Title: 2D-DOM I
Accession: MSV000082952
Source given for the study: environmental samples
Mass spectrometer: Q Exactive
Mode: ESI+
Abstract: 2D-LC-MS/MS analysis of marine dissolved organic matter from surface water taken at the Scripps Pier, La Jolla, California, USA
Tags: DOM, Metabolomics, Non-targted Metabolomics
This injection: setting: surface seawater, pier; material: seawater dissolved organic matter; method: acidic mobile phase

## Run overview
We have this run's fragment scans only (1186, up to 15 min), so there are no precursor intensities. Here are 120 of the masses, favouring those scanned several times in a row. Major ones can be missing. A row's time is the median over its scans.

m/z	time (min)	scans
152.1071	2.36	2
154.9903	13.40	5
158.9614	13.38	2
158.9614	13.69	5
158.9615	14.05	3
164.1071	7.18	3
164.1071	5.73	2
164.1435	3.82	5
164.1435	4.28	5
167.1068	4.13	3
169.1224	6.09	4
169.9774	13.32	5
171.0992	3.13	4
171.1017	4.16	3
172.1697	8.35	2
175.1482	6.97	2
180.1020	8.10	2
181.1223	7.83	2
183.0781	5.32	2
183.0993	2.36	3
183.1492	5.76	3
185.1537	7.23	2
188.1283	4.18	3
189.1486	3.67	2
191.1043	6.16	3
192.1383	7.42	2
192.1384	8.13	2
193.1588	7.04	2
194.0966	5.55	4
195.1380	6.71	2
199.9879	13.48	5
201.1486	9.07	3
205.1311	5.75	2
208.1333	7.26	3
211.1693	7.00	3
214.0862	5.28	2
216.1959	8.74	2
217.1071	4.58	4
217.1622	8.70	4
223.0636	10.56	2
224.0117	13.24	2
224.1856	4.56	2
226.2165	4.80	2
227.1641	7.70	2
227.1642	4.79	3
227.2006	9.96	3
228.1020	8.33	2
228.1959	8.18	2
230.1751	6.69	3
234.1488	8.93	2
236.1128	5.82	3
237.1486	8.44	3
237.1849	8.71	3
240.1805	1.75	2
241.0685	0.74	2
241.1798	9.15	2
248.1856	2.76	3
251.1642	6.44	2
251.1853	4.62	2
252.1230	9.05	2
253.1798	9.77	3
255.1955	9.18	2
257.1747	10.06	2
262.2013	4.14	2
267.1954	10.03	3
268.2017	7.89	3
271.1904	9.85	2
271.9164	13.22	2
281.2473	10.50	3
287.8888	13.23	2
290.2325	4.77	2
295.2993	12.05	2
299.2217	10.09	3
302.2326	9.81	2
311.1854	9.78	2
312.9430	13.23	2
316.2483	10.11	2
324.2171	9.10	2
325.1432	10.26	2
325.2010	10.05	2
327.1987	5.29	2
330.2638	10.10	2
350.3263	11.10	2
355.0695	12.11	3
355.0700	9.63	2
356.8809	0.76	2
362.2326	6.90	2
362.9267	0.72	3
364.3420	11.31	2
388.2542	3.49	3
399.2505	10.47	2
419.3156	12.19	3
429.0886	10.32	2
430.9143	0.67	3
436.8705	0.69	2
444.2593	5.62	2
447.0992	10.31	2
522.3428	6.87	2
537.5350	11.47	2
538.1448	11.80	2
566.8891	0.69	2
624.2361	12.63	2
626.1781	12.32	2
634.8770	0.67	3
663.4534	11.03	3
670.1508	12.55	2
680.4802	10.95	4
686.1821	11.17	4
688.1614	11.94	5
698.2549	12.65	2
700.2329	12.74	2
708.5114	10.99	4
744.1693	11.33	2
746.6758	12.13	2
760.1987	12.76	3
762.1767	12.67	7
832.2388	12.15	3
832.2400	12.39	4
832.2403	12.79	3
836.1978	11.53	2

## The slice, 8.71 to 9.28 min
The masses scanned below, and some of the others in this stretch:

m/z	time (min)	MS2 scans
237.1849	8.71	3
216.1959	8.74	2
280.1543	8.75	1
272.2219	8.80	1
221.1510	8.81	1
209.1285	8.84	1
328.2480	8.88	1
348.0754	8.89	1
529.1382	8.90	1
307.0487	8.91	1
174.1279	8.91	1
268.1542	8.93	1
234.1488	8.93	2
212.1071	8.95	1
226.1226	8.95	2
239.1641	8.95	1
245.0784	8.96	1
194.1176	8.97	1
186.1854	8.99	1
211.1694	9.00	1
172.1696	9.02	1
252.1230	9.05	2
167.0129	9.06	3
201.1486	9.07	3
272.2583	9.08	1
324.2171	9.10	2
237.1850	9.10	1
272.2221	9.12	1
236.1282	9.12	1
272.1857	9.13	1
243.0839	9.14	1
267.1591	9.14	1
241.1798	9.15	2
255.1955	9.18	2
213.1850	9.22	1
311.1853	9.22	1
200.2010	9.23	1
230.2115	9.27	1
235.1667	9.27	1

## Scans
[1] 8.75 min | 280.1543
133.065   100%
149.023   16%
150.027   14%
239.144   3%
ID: Ion formula C15H22NO4+; adduct and structure open.
Fragment ions: m/z 133.065 C9H9O+ (C6H13NO3 lost); m/z 149.023 C8H5O3+ (C7H17NO lost)

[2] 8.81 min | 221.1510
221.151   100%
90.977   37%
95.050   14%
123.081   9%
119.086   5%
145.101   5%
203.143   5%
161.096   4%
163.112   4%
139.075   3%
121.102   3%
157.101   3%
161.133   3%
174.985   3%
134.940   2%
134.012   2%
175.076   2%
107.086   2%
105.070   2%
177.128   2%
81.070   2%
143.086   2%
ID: Ion formula C12H22NaO2+; adduct and structure open. Another ion of the same compound would help confirm this.

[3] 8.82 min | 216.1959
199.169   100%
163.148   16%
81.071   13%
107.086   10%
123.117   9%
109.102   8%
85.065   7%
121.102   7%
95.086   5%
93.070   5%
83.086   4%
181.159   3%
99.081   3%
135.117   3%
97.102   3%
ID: Ion formula C12H26NO2+; adduct and structure open. Likely class: Organooxygen compounds.
Fragment ions: m/z 81.071 C6H9+; m/z 85.065 C5H9O+ (C7H17NO lost); m/z 93.070 C7H9+; m/z 95.086 C7H11+; m/z 107.086 C8H11+; m/z 109.102 C8H13+; m/z 121.102 C9H13+; m/z 123.117 C9H15+; m/z 163.148 C12H19+ (2 H2O + NH3 lost); m/z 199.169 C12H23O2+ (NH3 lost)

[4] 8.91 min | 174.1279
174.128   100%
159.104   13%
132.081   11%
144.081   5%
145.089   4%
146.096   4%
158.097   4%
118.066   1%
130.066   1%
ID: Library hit: 2,2,4-Trimethyl-1,2-dihydroquinoline; C12H15N; [M+H]+; C1=C(C)c2ccccc2NC1(C)C. Class: Quinolines and derivatives.
Fragment ions: m/z 118.066 C8H8N+ (C4H8 lost); m/z 132.081 C9H10N+ (C3H6 lost); m/z 144.081 C10H10N+ (C2H6 lost); m/z 145.089 C10H11N+•; m/z 158.097 C11H12N+ (CH4 lost); m/z 159.104 C11H13N+•; m/z 174.128 C12H16N+ (precursor)

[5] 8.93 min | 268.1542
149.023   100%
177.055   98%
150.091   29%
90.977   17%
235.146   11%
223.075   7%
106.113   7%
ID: Best ion formula, uncertain: C14H22NO4+.

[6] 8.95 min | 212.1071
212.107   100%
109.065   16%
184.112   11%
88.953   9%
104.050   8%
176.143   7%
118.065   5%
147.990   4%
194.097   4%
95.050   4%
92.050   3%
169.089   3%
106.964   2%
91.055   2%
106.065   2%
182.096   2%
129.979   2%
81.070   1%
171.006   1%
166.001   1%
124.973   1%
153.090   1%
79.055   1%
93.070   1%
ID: Ion C14H14NO+, likely [M+H]+ of C14H13NO; structure open.
Fragment ions: m/z 81.070 C6H9+ (C8H5NO lost); m/z 91.055 C7H7+ (C7H7NO lost); m/z 92.050 C6H6N+ (C8H8O lost); m/z 95.050 C6H7O+ (C8H7N lost); m/z 104.050 C7H6N+ (C7H8O lost); m/z 106.065 C7H8N+ (C7H6O lost); m/z 109.065 C7H9O+ (C7H5N lost); m/z 118.065 C8H8N+ (C6H6O lost); m/z 169.089 C12H11N+•; m/z 182.096 C13H12N+ (CH2O lost); m/z 184.112 C13H14N+ (CO lost); m/z 194.097 C14H12N+ (H2O lost); m/z 212.107 C14H14NO+ (precursor)

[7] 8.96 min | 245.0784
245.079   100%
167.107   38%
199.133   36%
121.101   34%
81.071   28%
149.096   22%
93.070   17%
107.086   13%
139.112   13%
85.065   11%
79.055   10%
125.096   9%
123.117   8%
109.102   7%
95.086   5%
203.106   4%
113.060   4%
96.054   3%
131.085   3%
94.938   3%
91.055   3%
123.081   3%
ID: Best ion formula, uncertain: C12H14NaO4+. This scan alone may not settle the call.
Chance of each structure for C12H14O4 [M+Na]+: 0.15 dimecrotic acid, COc1ccc(C(C)=CC(=O)O)c(OC)c1; 0.85 not listed
Fragment ions: m/z 79.055 C6H7+ (C6H7NaO4 lost); m/z 81.071 C6H9+ (C6H5NaO4 lost); m/z 85.065 C5H9O+ (C7H5NaO3 lost); m/z 91.055 C7H7+ (C5H7NaO4 lost); m/z 93.070 C7H9+ (C5H5NaO4 lost); m/z 95.086 C7H11+ (C5H3NaO4 lost); m/z 107.086 C8H11+ (C4H3NaO4 lost); m/z 109.102 C8H13+ (C4HNaO4 lost); m/z 113.060 C6H9O2+ (C6H5NaO2 lost); m/z 121.101 C9H13+ (C3HNaO4 lost); m/z 123.081 C8H11O+ (C4H3NaO3 lost); m/z 125.096 C8H13O+ (C4HNaO3 lost); m/z 131.085 C10H11+ (C2H3NaO4 lost); m/z 149.096 C10H13O+ (C2HNaO3 lost); m/z 245.079 C12H14NaO4+ (precursor)

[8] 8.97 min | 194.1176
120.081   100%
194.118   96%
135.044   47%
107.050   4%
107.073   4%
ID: Tentatively Ethyl L-phenylalanate, CCOC(=O)C(N)Cc1ccccc1 (C11H15NO2, [M+H]+).
Chance of each structure for C11H15NO2 [M+H]+: 0.60 Ethyl L-phenylalanate, CCOC(=O)C(N)Cc1ccccc1; 0.40 not listed
Fragment ions: m/z 120.081 C8H10N+ (C3H6O2 lost); m/z 135.044 C8H7O2+ (C3H9N lost); m/z 194.118 C11H16NO2+ (precursor)

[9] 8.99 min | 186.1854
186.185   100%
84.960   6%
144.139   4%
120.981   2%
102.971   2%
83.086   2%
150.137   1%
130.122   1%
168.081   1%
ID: Ion C11H24NO+, likely [M+H]+ of C11H23NO; structure open.

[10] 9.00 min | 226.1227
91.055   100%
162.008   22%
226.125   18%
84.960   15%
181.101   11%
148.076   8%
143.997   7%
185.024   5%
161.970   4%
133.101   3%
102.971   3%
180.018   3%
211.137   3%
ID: Best ion formula, uncertain: C15H16NO+.
Fragment ions: m/z 91.055 C7H7+ (C8H9NO lost); m/z 148.076 C9H10NO+ (C6H6 lost); m/z 181.101 C14H13+ (CH3NO lost); m/z 226.125 C15H16NO+ (precursor)

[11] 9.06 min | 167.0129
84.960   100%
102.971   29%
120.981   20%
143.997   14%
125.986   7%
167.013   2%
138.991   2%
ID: Likely inorganic or metal-containing ion.

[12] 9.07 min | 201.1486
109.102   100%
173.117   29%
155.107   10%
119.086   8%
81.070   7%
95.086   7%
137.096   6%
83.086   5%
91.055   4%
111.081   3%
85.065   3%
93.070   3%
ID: Ion C11H21O3+, likely [M+H]+ of C11H20O3; structure open. Likely class: Fatty Acyls.
Chance of each structure for C11H20O3 [M+H]+: 0.27 Ethyl 9-oxononanoate, CCOC(=O)CCCCCCCC=O; 0.73 not listed
Fragment ions: m/z 81.070 C6H9+ (C5H12O3 lost); m/z 83.086 C6H11+ (C5H10O3 lost); m/z 95.086 C7H11+ (C4H10O3 lost); m/z 109.102 C8H13+ (C3H8O3 lost); m/z 119.086 C9H11+; m/z 137.096 C9H13O+; m/z 155.107 C9H15O2+ (C2H6O lost); m/z 173.117 C9H17O3+ (C2H4 lost)

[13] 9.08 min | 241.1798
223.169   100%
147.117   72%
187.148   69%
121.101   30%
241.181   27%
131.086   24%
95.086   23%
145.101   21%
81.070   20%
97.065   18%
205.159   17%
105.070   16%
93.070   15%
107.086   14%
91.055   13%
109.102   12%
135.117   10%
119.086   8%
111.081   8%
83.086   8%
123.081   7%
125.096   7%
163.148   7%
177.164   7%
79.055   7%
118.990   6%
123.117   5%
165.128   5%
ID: Tentatively the lipid FA 14:2;O (C14H24O3, [M+H]+).
Fragment ions: m/z 79.055 C6H7+ (C8H18O3 lost); m/z 81.070 C6H9+ (C8H16O3 lost); m/z 83.086 C6H11+ (C8H14O3 lost); m/z 91.055 C7H7+; m/z 93.070 C7H9+ (C7H16O3 lost); m/z 95.086 C7H11+ (C7H14O3 lost); m/z 97.065 C6H9O+ (C8H16O2 lost); m/z 105.070 C8H9+; m/z 107.086 C8H11+ (C6H14O3 lost); m/z 109.102 C8H13+ (C6H12O3 lost); m/z 111.081 C7H11O+ (C7H14O2 lost); m/z 119.086 C9H11+; m/z 121.101 C9H13+ (C5H12O3 lost); m/z 123.081 C8H11O+ (C6H14O2 lost); m/z 123.117 C9H15+ (C5H10O3 lost); m/z 125.096 C8H13O+ (C6H12O2 lost); m/z 131.086 C10H11+; m/z 135.117 C10H15+ (C4H10O3 lost); m/z 145.101 C11H13+; m/z 147.117 C11H15+; m/z 163.148 C12H19+ (C2H6O3 lost); m/z 165.128 C11H17O+ (C3H8O2 lost); m/z 177.164 C13H21+ (CH2O2 + H2O lost); m/z 187.148 C14H19+ (3 H2O lost); m/z 205.159 C14H21O+ (2 H2O lost); m/z 223.169 C14H23O2+ (H2O lost); m/z 241.181 C14H25O3+ (precursor)

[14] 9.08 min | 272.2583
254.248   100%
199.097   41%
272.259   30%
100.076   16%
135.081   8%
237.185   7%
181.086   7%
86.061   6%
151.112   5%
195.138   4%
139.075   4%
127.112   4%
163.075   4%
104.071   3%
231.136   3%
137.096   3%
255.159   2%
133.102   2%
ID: Ion C16H34NO2+, likely [M+H]+ of C16H33NO2; structure open.
Fragment ions: m/z 86.061 C4H8NO+ (C12H26O lost); m/z 100.076 C5H10NO+ (C11H24O lost); m/z 254.248 C16H32NO+ (H2O lost); m/z 272.259 C16H34NO2+ (precursor)

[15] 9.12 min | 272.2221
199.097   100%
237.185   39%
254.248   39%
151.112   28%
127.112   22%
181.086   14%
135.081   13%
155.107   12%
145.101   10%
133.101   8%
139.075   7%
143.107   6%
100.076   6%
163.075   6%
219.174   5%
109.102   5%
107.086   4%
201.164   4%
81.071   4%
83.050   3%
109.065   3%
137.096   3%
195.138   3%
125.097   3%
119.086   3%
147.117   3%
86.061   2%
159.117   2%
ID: Best ion formula, uncertain: C15H30NO3+. Some main peaks are unassigned, so the spectrum may be mixed.

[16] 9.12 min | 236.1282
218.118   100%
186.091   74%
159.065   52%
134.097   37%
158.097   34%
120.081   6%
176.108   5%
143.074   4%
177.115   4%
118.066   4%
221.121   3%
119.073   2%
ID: Ion C13H18NO3+, likely [M+H]+ of C13H17NO3; structure open.
Fragment ions: m/z 120.081 C8H10N+ (C5H8O3 lost); m/z 134.097 C9H12N+ (C4H6O3 lost); m/z 158.097 C11H12N+ (C2H6O3 lost); m/z 176.108 C11H14NO+ (C2H4O2 lost); m/z 186.091 C12H12NO+; m/z 218.118 C13H16NO2+ (H2O lost)

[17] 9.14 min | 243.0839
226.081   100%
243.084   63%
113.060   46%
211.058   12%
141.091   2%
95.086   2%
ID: Ion C15H15OS+, likely [M+H]+ of C15H14OS; structure open.
Chance of each structure for C15H14OS [M+H]+: 0.10 9,9-dimethylthioxanthene 10-oxide, CC1(C)c2ccccc2S(=O)c2ccccc21; 0.07 2,7-dimethyl-9H-thioxanthene 10-oxide, Cc1ccc2c(c1)Cc1cc(C)ccc1S2=O; 0.04 2-ethyl-8-methyldibenzothiophene 5-oxide, CCc1ccc2c(c1)-c1cc(C)ccc1S2=O; 0.04 1,2-dimethyl-9H-thioxanthene 10-oxide, Cc1ccc2c(c1C)Cc1ccccc1S2=O; 0.75 not listed
Fragment ions: m/z 211.058 C14H11S+ (CH4O lost); m/z 226.081 C15H14S+•; m/z 243.084 C15H15OS+ (precursor)

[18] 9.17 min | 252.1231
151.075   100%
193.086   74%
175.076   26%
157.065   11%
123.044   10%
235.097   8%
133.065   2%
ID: Ion formula C13H18NO4+; adduct and structure open. Likely class: Phenol esters.
Fragment ions: m/z 123.044 C7H7O2+ (C6H11NO2 lost); m/z 151.075 C9H11O2+ (C4H7NO2 lost); m/z 157.065 C11H9O+; m/z 175.076 C11H11O2+ (C2H7NO2 lost); m/z 193.086 C11H13O3+ (C2H5NO lost); m/z 235.097 C13H15O4+ (NH3 lost)

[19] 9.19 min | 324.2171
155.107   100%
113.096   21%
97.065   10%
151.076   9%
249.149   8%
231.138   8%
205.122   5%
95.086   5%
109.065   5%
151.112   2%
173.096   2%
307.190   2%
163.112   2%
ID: Ion formula C18H30NO4+; adduct and structure open.
Fragment ions: m/z 95.086 C7H11+; m/z 97.065 C6H9O+; m/z 109.065 C7H9O+; m/z 113.096 C7H13O+; m/z 151.076 C9H11O2+ (C9H19NO2 lost); m/z 155.107 C9H15O2+ (C9H15NO2 lost); m/z 205.122 C13H17O2+ (C5H13NO2 lost); m/z 231.138 C15H19O2+; m/z 249.149 C15H21O3+ (C3H9NO lost)

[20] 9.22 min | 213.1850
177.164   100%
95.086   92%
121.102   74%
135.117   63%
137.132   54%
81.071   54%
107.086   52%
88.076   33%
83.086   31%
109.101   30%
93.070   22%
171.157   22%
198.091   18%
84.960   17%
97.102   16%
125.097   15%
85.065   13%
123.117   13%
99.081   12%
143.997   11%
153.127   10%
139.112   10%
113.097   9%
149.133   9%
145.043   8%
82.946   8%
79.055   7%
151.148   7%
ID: Ion C13H25O2+, likely [M+H]+ of C13H24O2; structure open.
Fragment ions: m/z 79.055 C6H7+; m/z 81.071 C6H9+ (C7H16O2 lost); m/z 83.086 C6H11+ (C7H14O2 lost); m/z 85.065 C5H9O+ (C8H16O lost); m/z 93.070 C7H9+; m/z 95.086 C7H11+ (C6H14O2 lost); m/z 97.102 C7H13+ (C6H12O2 lost); m/z 99.081 C6H11O+ (C7H14O lost); m/z 107.086 C8H11+; m/z 109.101 C8H13+ (C5H12O2 lost); m/z 113.097 C7H13O+ (C6H12O lost); m/z 123.117 C9H15+ (C4H10O2 lost); m/z 125.097 C8H13O+ (C5H12O lost); m/z 135.117 C10H15+; m/z 137.132 C10H17+ (C3H8O2 lost); m/z 139.112 C9H15O+ (C4H10O lost); m/z 149.133 C11H17+; m/z 151.148 C11H19+ (C2H6O2 lost); m/z 153.127 C10H17O+ (C3H8O lost); m/z 177.164 C13H21+ (2 H2O lost)

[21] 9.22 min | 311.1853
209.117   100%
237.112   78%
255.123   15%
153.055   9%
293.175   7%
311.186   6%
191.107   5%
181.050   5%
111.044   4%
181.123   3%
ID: Ion C17H27O5+, likely [M+H]+ of C17H26O5; structure open.
Fragment ions: m/z 111.044 C6H7O2+; m/z 153.055 C8H9O3+ (C9H18O2 lost); m/z 181.050 C9H9O4+ (C8H18O lost); m/z 191.107 C12H15O2+ (C5H12O3 lost); m/z 209.117 C12H17O3+ (C5H10O2 lost); m/z 237.112 C13H17O4+ (C4H10O lost); m/z 255.123 C13H19O5+ (C4H8 lost); m/z 293.175 C17H25O4+ (H2O lost); m/z 311.186 C17H27O5+ (precursor)

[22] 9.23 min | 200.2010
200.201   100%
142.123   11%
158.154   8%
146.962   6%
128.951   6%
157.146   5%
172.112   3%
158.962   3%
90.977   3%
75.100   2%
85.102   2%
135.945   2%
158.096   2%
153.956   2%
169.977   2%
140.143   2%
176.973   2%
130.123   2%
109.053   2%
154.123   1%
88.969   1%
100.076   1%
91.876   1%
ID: Ion C12H26NO+, likely [M+H]+ of C12H25NO; structure open.

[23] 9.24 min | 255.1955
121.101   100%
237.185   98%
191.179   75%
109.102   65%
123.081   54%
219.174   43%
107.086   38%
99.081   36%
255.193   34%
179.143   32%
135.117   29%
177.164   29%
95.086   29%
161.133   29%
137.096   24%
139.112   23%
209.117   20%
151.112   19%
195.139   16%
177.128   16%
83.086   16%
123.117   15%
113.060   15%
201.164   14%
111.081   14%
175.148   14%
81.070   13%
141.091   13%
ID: Ion formula C15H27O3+; adduct and structure open.
Fragment ions: m/z 81.070 C6H9+ (C9H18O3 lost); m/z 83.086 C6H11+ (C9H16O3 lost); m/z 95.086 C7H11+ (C8H16O3 lost); m/z 99.081 C6H11O+ (C9H16O2 lost); m/z 107.086 C8H11+ (C7H16O3 lost); m/z 109.102 C8H13+ (C7H14O3 lost); m/z 111.081 C7H11O+ (C8H16O2 lost); m/z 113.060 C6H9O2+ (C9H18O lost); m/z 121.101 C9H13+ (C6H14O3 lost); m/z 123.081 C8H11O+ (C7H16O2 lost); m/z 123.117 C9H15+ (C6H12O3 lost); m/z 135.117 C10H15+ (C5H12O3 lost); m/z 137.096 C9H13O+ (C6H14O2 lost); m/z 139.112 C9H15O+ (C6H12O2 lost); m/z 141.091 C8H13O2+ (C7H14O lost); m/z 151.112 C10H15O+ (C5H12O2 lost); m/z 161.133 C12H17+; m/z 177.128 C12H17O+; m/z 177.164 C13H21+ (C2H6O3 lost); m/z 179.143 C12H19O+ (C3H8O2 lost); m/z 191.179 C14H23+ (CH2O2 + H2O lost); m/z 195.139 C12H19O2+ (C3H8O lost); m/z 201.164 C15H21+ (3 H2O lost); m/z 219.174 C15H23O+ (2 H2O lost); m/z 237.185 C15H25O2+ (H2O lost); m/z 255.193 C15H27O3+ (precursor)

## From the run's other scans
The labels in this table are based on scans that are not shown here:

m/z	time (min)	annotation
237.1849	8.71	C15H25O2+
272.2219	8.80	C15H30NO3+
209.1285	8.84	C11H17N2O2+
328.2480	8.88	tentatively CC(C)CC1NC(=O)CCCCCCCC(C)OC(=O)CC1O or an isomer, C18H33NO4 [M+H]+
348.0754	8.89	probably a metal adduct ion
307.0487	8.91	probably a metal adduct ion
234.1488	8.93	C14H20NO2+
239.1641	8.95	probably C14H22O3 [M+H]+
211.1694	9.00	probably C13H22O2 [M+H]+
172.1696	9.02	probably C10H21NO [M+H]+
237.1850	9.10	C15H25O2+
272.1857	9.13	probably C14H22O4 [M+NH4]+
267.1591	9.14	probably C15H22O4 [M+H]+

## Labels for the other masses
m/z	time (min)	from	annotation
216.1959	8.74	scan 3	C12H26NO2+
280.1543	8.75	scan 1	C15H22NO4+
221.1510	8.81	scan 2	probably C12H22NaO2+
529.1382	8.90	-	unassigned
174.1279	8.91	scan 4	putatively 2,2,4-Trimethyl-1,2-dihydroquinoline, C12H15N [M+H]+, usually a lab contaminant
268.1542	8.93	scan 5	tentatively C14H22NO4+
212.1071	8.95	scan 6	probably C14H13NO [M+H]+
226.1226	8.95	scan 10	tentatively C15H16NO+
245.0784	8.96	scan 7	tentatively C12H14NaO4+
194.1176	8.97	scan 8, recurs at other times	tentatively Ethyl L-phenylalanate, C11H15NO2 [M+H]+ (perhaps background, or a peak's tail)
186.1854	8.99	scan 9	probably C11H23NO [M+H]+
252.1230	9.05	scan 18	C13H18NO4+
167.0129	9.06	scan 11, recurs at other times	probably an inorganic or metal-containing ion (perhaps background, or a peak's tail)
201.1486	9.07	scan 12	probably C11H20O3 [M+H]+
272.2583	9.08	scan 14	probably C16H33NO2 [M+H]+
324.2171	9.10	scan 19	C18H30NO4+
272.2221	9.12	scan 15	tentatively C15H30NO3+ (the spectrum may be mixed)
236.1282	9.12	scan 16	probably C13H17NO3 [M+H]+
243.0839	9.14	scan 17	probably C15H14OS [M+H]+
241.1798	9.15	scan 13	tentatively FA 14:2;O, C14H24O3 [M+H]+
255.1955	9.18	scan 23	C15H27O3+
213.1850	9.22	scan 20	probably C13H24O2 [M+H]+
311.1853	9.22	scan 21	probably C17H26O5 [M+H]+
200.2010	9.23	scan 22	probably C12H25NO [M+H]+
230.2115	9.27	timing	probably [M+NH4]+ of the molecule that gives 213.1850 (C13H24O2)
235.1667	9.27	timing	probably [M+Na]+ of the molecule that gives 213.1850 (C13H24O2)

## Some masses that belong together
- At 9.22 min, 3 masses probably come from one molecule, C13H24O2: 213.1850 [M+H]+, 235.1667 [M+Na]+ and 230.2115 [M+NH4]+.